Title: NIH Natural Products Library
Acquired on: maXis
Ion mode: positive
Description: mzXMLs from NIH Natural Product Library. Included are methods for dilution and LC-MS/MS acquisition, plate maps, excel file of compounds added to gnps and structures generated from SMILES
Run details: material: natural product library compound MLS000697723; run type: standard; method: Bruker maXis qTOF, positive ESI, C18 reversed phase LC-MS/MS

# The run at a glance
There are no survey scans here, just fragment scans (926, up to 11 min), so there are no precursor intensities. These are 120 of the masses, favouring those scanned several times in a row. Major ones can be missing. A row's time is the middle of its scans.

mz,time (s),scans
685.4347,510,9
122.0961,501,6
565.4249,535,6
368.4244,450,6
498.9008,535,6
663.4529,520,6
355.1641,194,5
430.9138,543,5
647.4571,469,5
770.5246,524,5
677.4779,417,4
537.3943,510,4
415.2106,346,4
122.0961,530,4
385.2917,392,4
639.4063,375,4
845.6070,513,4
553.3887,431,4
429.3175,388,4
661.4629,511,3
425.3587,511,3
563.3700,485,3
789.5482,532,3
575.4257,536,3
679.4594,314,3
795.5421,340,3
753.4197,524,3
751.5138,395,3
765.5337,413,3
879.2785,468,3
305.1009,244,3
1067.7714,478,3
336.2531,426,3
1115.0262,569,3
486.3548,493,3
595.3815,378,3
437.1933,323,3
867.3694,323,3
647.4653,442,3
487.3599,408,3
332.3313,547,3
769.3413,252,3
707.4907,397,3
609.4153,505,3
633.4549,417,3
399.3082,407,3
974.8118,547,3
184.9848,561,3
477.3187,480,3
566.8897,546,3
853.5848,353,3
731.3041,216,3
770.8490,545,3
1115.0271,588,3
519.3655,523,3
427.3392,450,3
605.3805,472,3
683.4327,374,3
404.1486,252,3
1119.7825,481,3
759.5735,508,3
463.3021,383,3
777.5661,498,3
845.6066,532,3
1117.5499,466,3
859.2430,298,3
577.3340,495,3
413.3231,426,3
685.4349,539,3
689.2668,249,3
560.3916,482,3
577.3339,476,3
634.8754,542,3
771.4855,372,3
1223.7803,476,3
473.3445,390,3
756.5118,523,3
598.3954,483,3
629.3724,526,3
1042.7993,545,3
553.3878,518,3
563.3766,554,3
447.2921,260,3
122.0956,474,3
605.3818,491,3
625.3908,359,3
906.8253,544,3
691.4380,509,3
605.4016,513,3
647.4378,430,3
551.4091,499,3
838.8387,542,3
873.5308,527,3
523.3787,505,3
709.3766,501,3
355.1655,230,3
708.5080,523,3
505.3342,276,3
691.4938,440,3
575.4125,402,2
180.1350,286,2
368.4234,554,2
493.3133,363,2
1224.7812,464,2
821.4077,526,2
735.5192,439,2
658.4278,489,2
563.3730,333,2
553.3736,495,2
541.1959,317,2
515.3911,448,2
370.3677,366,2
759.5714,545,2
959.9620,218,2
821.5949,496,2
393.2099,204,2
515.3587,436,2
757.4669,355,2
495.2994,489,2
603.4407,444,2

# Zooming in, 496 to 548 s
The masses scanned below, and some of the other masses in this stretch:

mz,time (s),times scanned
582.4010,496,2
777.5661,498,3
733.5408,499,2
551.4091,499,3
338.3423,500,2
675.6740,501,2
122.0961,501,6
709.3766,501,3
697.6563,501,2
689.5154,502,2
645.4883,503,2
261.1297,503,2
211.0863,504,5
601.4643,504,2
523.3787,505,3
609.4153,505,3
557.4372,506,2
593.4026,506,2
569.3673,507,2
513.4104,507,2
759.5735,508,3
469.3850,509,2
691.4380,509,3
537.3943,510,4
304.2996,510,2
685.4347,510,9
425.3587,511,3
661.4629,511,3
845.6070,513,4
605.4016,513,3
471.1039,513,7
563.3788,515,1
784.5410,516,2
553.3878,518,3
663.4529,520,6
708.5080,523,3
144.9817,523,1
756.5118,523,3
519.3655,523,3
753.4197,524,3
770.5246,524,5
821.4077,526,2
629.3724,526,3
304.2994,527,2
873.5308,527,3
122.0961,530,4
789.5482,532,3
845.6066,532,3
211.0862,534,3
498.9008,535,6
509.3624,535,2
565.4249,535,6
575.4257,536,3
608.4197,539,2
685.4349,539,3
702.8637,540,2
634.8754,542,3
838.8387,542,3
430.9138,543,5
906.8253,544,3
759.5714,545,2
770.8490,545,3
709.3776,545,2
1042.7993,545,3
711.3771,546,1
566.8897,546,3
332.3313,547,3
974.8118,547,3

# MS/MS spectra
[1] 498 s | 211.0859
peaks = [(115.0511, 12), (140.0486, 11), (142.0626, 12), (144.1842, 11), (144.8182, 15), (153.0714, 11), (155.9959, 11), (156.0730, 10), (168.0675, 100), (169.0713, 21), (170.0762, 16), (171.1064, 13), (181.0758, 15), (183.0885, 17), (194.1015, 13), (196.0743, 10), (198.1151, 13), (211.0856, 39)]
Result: Likely formula C13H10N2O ([M+H]+, ion C13H11N2O+).

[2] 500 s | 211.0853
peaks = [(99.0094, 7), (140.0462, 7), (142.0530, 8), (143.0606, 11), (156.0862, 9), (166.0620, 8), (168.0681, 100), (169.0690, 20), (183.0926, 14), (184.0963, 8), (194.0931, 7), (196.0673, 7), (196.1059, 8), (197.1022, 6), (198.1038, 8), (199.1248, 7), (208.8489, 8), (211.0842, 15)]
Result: Likely formula C13H10N2O ([M+H]+, ion C13H11N2O+). Estimated probability 0.93.
Fragment ions: 183.0926 C12H11N2+ loss of CO | 143.0606 C9H7N2+ loss of C4H4O
Structure candidates for C13H10N2O [M+H]+, most likely first: 2-Methoxyphenazine, COc1ccc2nc3ccccc3nc2c1 0.10 | Pyocyanin, C[n+]1c2ccccc2nc2c([O-])cccc21 0.07 | something else 0.83

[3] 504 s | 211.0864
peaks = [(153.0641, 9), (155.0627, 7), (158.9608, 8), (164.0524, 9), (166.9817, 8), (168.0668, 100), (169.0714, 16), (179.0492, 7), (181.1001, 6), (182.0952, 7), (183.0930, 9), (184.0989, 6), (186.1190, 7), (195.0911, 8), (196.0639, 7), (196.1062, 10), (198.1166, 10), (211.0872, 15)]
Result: Likely formula C13H10N2O ([M+H]+, ion C13H11N2O+). Estimated probability 0.92.
Fragment ions: 211.0872 precursor | 183.0930 C12H11N2+ loss of CO
Structure candidates, most likely first: Pyocyanin, C[n+]1c2ccccc2nc2c([O-])cccc21 as [M+H]+ 0.22 | 2-Methoxyphenazine, COc1ccc2nc3ccccc3nc2c1 as [M+H]+ 0.10 | C[n+]1c2ccccc2nc2cc(O)ccc21 as [M]+ 0.08 | something else 0.60

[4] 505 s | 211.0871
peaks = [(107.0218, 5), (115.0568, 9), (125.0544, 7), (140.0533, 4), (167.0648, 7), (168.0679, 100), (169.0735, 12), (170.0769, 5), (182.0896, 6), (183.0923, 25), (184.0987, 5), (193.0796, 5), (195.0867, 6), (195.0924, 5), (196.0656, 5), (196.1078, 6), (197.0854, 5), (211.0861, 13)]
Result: Likely formula C13H10N2O ([M+H]+, ion C13H11N2O+). Estimated probability 0.94.
Fragment ions: 211.0861 precursor | 183.0923 C12H11N2+ loss of CO
Structure candidates, most likely first: Pyocyanin, C[n+]1c2ccccc2nc2c([O-])cccc21 as [M+H]+ 0.25 | C[n+]1c2ccccc2nc2cc(O)ccc21 as [M]+ 0.06 | 2-Methoxyphenazine, COc1ccc2nc3ccccc3nc2c1 as [M+H]+ 0.04 | something else 0.65

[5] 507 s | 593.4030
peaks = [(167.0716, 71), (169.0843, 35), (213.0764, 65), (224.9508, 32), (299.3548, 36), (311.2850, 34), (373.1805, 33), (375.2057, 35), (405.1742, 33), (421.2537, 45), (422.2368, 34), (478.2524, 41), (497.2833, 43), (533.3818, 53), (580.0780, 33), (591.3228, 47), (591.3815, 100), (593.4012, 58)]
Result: Tentative composition C32H58NaO8+. This scan alone may not settle the call.

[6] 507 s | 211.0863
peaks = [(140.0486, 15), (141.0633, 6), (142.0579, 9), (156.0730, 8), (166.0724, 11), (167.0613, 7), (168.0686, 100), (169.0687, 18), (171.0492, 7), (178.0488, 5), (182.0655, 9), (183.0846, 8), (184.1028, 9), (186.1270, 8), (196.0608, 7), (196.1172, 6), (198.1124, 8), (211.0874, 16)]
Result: Likely formula C13H10N2O ([M+H]+, ion C13H11N2O+). Estimated probability 0.96.
Fragment ions: 211.0874 precursor | 167.0613 C11H7N2+ loss of C2H4O | 140.0486 C10H6N+ loss of C3H5NO
Structure candidates for C13H10N2O [M+H]+, most likely first: 2-Methoxyphenazine, COc1ccc2nc3ccccc3nc2c1 0.18 | something else 0.82

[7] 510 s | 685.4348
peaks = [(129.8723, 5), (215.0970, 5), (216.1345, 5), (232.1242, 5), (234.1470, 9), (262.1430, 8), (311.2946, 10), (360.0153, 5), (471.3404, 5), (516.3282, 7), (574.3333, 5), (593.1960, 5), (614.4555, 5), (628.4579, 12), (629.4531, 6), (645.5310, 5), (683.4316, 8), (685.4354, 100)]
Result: Tentative composition C42H63NaO4P+. Another ion of the same compound would help confirm this.

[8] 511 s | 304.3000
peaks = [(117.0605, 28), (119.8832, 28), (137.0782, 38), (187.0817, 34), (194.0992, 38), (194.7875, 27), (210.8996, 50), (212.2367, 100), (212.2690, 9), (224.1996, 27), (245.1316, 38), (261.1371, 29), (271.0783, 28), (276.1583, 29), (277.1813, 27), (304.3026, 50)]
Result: Tentative composition C21H38N+. Much of the strong signal is not assigned to this ion.

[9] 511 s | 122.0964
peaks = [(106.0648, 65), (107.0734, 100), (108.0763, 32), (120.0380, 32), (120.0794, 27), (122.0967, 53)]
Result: [M+H]+ of C8H11N; best candidate, uncertain: N,N-Dimethylaniline, CN(C)c1ccccc1. Estimated probability 0.58. Likely class: Pyridines and derivatives.
Fragment ions: 122.0967 precursor | 106.0648 C7H8N+ loss of CH4
Structure candidates for C8H11N [M+H]+, most likely first: N,N-Dimethylaniline, CN(C)c1ccccc1 0.58 | 2,4,6-Trimethylpyridine, Cc1cc(C)nc(C)c1 0.05 | something else 0.37

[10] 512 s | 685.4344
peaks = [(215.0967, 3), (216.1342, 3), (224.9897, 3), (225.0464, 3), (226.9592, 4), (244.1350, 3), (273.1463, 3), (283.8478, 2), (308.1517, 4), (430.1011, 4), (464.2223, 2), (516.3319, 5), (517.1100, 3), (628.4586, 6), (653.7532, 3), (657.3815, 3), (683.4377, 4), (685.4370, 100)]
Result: Tentative composition C42H63NaO4P+. Another ion of the same compound would help confirm this.

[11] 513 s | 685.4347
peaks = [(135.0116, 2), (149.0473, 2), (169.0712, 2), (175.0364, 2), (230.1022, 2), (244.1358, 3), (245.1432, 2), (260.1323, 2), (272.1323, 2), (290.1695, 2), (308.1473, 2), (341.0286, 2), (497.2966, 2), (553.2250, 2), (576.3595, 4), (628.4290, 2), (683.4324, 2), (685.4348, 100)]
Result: Composition C42H63NaO4P+; not identified further. Another ion of the same compound would help confirm this.

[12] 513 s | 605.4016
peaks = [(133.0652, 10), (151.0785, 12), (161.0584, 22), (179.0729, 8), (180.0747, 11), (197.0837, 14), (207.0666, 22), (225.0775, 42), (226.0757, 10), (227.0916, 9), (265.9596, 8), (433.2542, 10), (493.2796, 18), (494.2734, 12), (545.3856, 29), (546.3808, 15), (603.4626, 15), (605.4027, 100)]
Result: Tentative composition C33H58NaO8+. This scan alone may not settle the call. Estimated probability 0.73.
Fragment ions: 605.4027 precursor | 493.2796 C25H42NaO8+ loss of C8H16 | 433.2542 C23H38NaO6+ loss of C10H20O2 | 225.0775 C11H13O5+ | 207.0666 C11H11O4+ | 197.0837 C10H13O4+ | 133.0652 C9H9O+

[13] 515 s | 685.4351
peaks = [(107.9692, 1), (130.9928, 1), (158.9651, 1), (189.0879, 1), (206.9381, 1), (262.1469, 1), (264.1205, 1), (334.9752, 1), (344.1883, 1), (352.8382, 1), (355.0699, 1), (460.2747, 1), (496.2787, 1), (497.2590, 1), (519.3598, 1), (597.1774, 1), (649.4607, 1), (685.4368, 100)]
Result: Composition C42H63NaO4P+; not identified further. Another ion of the same compound would help confirm this.

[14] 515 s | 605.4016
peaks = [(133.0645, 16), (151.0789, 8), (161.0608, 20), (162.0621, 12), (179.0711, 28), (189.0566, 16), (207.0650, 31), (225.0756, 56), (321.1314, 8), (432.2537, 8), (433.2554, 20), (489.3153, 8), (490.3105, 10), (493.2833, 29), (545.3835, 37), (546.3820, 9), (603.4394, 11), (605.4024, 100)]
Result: Tentative composition C33H58NaO8+. Estimated probability 0.67.
Fragment ions: 605.4024 precursor | 545.3835 C31H54NaO6+ loss of C2H4O2 | 493.2833 C25H42NaO8+ loss of C8H16 | 489.3153 C27H46NaO6+ loss of C6H12O2 | 433.2554 C23H38NaO6+ loss of C10H20O2 | 189.0566 C11H9O3+ | 179.0711 C10H11O3+ | 161.0608 C10H9O2+

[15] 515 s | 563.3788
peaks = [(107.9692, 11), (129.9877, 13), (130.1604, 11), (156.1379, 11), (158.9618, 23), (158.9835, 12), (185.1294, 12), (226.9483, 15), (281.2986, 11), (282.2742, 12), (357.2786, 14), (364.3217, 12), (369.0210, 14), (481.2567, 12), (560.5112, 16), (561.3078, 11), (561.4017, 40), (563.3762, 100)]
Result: Fragments with one fitting formula: 130.1604 C8H20N+.

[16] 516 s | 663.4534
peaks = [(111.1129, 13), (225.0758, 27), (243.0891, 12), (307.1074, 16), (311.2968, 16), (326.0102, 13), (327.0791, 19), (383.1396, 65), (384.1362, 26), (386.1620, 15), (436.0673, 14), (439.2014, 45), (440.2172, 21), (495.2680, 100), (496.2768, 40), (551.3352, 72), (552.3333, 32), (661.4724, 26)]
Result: Composition C42H64O4P+; not identified further. Estimated probability 0.95.
Fragment ions: 551.3352 C34H48O4P+ loss of C8H16 | 495.2680 C30H40O4P+ loss of C12H24 | 439.2014 C26H32O4P+ | 383.1396 C22H24O4P+ | 307.1074 C16H20O4P+
Structure candidates for C42H63O4P [M+H]+, most likely first: Tris(2,4-di-tert-butylphenyl)phosphate, CC(C)(C)c1ccc(OP(=O)(Oc2ccc(C(C)(C)C)cc2C(C)(C)C)Oc2ccc(C(C)(C)C)cc2C(C)(C)C)c(C(C)(C)C)c1 0.21 | tris(2,6-ditert-butylphenyl) phosphate, CC(C)(C)c1cccc(C(C)(C)C)c1OP(=O)(Oc1c(C(C)(C)C)cccc1C(C)(C)C)Oc1c(C(C)(C)C)cccc1C(C)(C)C 0.03 | something else 0.76

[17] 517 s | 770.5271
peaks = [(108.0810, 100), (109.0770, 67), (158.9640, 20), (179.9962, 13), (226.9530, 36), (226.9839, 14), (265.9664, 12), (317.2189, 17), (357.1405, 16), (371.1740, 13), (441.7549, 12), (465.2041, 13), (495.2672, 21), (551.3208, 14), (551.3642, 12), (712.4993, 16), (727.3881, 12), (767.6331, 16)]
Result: Fragments with one fitting formula: 109.0770 C6H9N2+.

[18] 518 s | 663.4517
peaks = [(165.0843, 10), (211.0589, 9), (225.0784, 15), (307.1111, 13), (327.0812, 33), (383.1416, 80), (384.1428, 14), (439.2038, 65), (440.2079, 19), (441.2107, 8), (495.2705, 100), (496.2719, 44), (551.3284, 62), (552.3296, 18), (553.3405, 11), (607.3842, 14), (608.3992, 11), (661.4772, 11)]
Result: Level 3: C42H63O4P | [M+H]+ | Tris(2,4-di-tert-butylphenyl)phosphate or isomer | CC(C)(C)c1ccc(OP(=O)(Oc2ccc(C(C)(C)C)cc2C(C)(C)C)Oc2ccc(C(C)(C)C)cc2C(C)(C)C)c(C(C)(C)C)c1. (Organic acids and derivatives / Organic phosphoric acids and derivatives).
Fragment ions: 553.3405 C34H50O4P+ loss of C8H14 | 551.3284 C34H48O4P+ loss of C8H16 | 495.2705 C30H40O4P+ loss of C12H24 | 439.2038 C26H32O4P+ | 383.1416 C22H24O4P+

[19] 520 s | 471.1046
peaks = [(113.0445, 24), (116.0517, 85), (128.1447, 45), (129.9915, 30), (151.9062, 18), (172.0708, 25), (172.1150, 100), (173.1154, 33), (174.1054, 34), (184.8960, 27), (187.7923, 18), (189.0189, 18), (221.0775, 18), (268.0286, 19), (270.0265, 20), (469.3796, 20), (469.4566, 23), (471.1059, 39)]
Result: Neutral losses: C8H13NO5 to 268.0286. Fragments with one fitting formula: 128.1447 C8H18N+. Candidate ion formulas, none certain: C14H25N4O10P2+ 0.16.

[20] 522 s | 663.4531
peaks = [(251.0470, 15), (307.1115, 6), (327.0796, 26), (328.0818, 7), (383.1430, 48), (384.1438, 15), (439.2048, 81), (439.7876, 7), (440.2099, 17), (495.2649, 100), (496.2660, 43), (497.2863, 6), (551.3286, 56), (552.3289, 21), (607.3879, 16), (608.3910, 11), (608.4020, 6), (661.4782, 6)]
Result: C42H63O4P, [M+H]+: Tris(2,4-di-tert-butylphenyl)phosphate or an isomer (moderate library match). CC(C)(C)c1ccc(OP(=O)(Oc2ccc(C(C)(C)C)cc2C(C)(C)C)Oc2ccc(C(C)(C)C)cc2C(C)(C)C)c(C(C)(C)C)c1. Class: Organic acids and derivatives / Organic phosphoric acids and derivatives.
Fragment ions: 607.3879 C38H56O4P+ loss of C4H8 | 551.3286 C34H48O4P+ loss of C8H16 | 495.2649 C30H40O4P+ loss of C12H24 | 439.2048 C26H32O4P+ | 383.1430 C22H24O4P+

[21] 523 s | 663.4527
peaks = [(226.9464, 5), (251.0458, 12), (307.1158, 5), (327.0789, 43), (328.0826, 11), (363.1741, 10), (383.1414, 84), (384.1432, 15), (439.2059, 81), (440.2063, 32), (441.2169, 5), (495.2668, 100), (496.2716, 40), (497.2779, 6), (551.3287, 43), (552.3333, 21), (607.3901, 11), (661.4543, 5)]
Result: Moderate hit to Tris(2,4-di-tert-butylphenyl)phosphate, CC(C)(C)c1ccc(OP(=O)(Oc2ccc(C(C)(C)C)cc2C(C)(C)C)Oc2ccc(C(C)(C)C)cc2C(C)(C)C)c(C(C)(C)C)c1; C42H63O4P as [M+H]+. The formula is firmer than the structure. Class: Organic acids and derivatives / Organic phosphoric acids and derivatives.
Fragment ions: 607.3901 C38H56O4P+ loss of C4H8 | 551.3287 C34H48O4P+ loss of C8H16 | 495.2668 C30H40O4P+ loss of C12H24 | 439.2059 C26H32O4P+ | 383.1414 C22H24O4P+

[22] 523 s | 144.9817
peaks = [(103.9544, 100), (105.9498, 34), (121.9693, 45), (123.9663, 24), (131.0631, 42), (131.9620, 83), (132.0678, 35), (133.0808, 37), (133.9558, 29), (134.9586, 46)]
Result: Reads as inorganic or metal-containing ion. This scan alone may not settle the call. Estimated probability 0.77.

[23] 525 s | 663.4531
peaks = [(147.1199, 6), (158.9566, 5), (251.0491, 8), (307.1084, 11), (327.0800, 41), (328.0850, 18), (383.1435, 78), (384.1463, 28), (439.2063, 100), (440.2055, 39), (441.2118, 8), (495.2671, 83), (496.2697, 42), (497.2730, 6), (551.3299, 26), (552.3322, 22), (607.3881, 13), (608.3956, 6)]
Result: Tentative: Tris(2,4-di-tert-butylphenyl)phosphate (C42H63O4P, [M+H]+), CC(C)(C)c1ccc(OP(=O)(Oc2ccc(C(C)(C)C)cc2C(C)(C)C)Oc2ccc(C(C)(C)C)cc2C(C)(C)C)c(C(C)(C)C)c1, or a close isomer. Compound class: Organic acids and derivatives / Organic phosphoric acids and derivatives.
Fragment ions: 607.3881 C38H56O4P+ loss of C4H8 | 551.3299 C34H48O4P+ loss of C8H16 | 495.2671 C30H40O4P+ loss of C12H24 | 439.2063 C26H32O4P+ | 383.1435 C22H24O4P+

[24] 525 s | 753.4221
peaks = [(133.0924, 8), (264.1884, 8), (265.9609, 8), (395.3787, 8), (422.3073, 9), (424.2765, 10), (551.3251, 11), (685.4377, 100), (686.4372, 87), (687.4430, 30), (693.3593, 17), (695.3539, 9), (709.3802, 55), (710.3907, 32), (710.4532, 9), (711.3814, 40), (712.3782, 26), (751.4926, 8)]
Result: Neutral losses: C3H6 to 711.3814.

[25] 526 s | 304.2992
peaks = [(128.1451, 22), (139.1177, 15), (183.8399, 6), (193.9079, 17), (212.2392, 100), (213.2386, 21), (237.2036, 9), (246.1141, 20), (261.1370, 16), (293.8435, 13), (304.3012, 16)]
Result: Composition C21H38N+; not identified further. Estimated probability 0.97. Likely class: Benzene and substituted derivatives.
Fragment ions: 304.3012 precursor | 212.2392 C14H30N+ loss of C7H8 | 128.1451 C8H18N+ loss of C13H20

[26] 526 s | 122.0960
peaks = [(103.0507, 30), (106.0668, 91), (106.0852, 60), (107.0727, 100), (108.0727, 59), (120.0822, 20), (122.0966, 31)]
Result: Composition C8H12N+; not identified further. Estimated probability 0.92.
Fragment ions: 122.0966 precursor | 106.0668 C7H8N+ loss of CH4

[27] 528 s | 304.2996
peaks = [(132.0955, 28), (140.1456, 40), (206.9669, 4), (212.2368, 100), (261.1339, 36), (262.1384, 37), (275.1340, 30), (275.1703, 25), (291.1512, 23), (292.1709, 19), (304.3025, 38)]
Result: Tentative composition C21H38N+.

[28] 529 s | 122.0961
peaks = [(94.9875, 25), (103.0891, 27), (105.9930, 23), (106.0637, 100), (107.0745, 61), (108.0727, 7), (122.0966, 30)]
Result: [M+H]+ of C8H11N; best candidate, uncertain: N,N-Dimethylaniline, CN(C)c1ccccc1. Estimated probability 0.69. Likely class: Organonitrogen compounds.
Fragment ions: 122.0966 precursor | 106.0637 C7H8N+ loss of CH4
Structure candidates for C8H11N [M+H]+, most likely first: N,N-Dimethylaniline, CN(C)c1ccccc1 0.69 | 2,4,6-Trimethylpyridine, Cc1cc(C)nc(C)c1 0.06 | something else 0.25

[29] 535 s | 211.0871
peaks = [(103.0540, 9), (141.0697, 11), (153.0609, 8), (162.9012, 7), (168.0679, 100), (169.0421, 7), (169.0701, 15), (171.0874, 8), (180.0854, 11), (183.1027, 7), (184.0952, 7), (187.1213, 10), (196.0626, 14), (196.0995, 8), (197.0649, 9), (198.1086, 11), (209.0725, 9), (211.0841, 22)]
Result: Likely formula C13H10N2O ([M+H]+, ion C13H11N2O+). Estimated probability 0.93.
Fragment ions: 141.0697 C11H9+ loss of C2H2N2O | 103.0540 C8H7+ loss of C5H4N2O
Structure candidates for C13H10N2O [M+H]+, most likely first: Pyocyanin, C[n+]1c2ccccc2nc2c([O-])cccc21 0.25 | 2-Methoxyphenazine, COc1ccc2nc3ccccc3nc2c1 0.04 | something else 0.71

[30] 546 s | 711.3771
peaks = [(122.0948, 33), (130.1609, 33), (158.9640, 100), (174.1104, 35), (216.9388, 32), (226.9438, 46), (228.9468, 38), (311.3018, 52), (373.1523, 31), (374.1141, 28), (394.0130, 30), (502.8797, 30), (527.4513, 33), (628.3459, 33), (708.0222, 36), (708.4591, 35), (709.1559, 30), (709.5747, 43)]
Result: Fragments with one fitting formula: 130.1609 C8H20N+.

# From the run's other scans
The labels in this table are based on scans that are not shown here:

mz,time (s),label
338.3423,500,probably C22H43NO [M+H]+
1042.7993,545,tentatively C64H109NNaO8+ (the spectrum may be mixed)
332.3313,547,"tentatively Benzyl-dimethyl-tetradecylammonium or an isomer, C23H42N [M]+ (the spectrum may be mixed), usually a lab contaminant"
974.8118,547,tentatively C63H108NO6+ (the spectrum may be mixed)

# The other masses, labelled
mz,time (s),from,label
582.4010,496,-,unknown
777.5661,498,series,"probably an ethoxylated polymer, in a series 44.026 Da apart in neutral mass"
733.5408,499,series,"probably an ethoxylated polymer, in a series 44.026 Da apart in neutral mass"
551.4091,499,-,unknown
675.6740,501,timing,probably [2M+H]+ of the molecule that gives 338.3423 (C22H43NO)
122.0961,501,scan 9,"tentatively N,N-Dimethylaniline, C8H11N [M+H]+, usually a lab contaminant"
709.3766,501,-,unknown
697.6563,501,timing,probably [2M+Na]+ of the molecule that gives 338.3423 (C22H43NO)
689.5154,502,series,"probably an ethoxylated polymer, in a series 44.026 Da apart in neutral mass"
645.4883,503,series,"probably an ethoxylated polymer, in a series 44.026 Da apart in neutral mass"
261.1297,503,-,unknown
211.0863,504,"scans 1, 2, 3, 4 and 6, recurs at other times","probably C13H10N2O [M+H]+ (perhaps background, or a peak's tail)"
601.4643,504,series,"probably an ethoxylated polymer, in a series 44.026 Da apart in neutral mass"
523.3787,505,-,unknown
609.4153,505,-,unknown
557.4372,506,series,"probably an ethoxylated polymer, in a series 44.026 Da apart in neutral mass"
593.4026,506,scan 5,tentatively C32H58NaO8+
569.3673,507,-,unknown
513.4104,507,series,"probably an ethoxylated polymer, in a series 44.026 Da apart in neutral mass"
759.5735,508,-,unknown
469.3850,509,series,"probably an ethoxylated polymer, in a series 44.026 Da apart in neutral mass"
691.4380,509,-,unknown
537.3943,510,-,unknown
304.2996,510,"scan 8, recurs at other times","tentatively C21H38N+ (the spectrum may be mixed) (perhaps background, or a peak's tail)"
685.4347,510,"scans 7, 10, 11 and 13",tentatively C42H63NaO4P+
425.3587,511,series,"probably an ethoxylated polymer, in a series 44.026 Da apart in neutral mass"
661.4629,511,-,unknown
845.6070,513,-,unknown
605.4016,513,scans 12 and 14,tentatively C33H58NaO8+
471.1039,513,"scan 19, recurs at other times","unknown (perhaps background, or a peak's tail)"
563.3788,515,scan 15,unknown
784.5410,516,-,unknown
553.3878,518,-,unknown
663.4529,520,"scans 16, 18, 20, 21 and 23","tentatively Tris(2,4-di-tert-butylphenyl)phosphate or an isomer, C42H63O4P [M+H]+, usually a lab contaminant"
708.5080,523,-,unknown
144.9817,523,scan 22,probably an inorganic or metal-containing ion
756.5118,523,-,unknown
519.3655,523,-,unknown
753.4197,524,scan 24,unknown
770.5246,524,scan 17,unknown
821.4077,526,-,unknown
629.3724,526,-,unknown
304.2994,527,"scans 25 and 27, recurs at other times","C21H38N+ (perhaps background, or a peak's tail)"
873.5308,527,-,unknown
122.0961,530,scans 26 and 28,"tentatively N,N-Dimethylaniline, C8H11N [M+H]+, usually a lab contaminant"
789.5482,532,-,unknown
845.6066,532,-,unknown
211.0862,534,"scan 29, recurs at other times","probably C13H10N2O [M+H]+ (perhaps background, or a peak's tail)"
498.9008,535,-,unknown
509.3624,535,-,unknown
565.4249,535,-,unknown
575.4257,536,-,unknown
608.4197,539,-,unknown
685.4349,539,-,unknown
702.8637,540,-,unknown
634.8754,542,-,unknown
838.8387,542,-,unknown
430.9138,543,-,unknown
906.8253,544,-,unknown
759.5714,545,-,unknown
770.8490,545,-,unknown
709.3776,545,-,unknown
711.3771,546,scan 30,unknown
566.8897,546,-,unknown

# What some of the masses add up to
- At 500 s, 3 masses probably come from one molecule, C22H43NO: 338.3423 [M+H]+, 675.6740 [2M+H]+ and 697.6563 [2M+Na]+.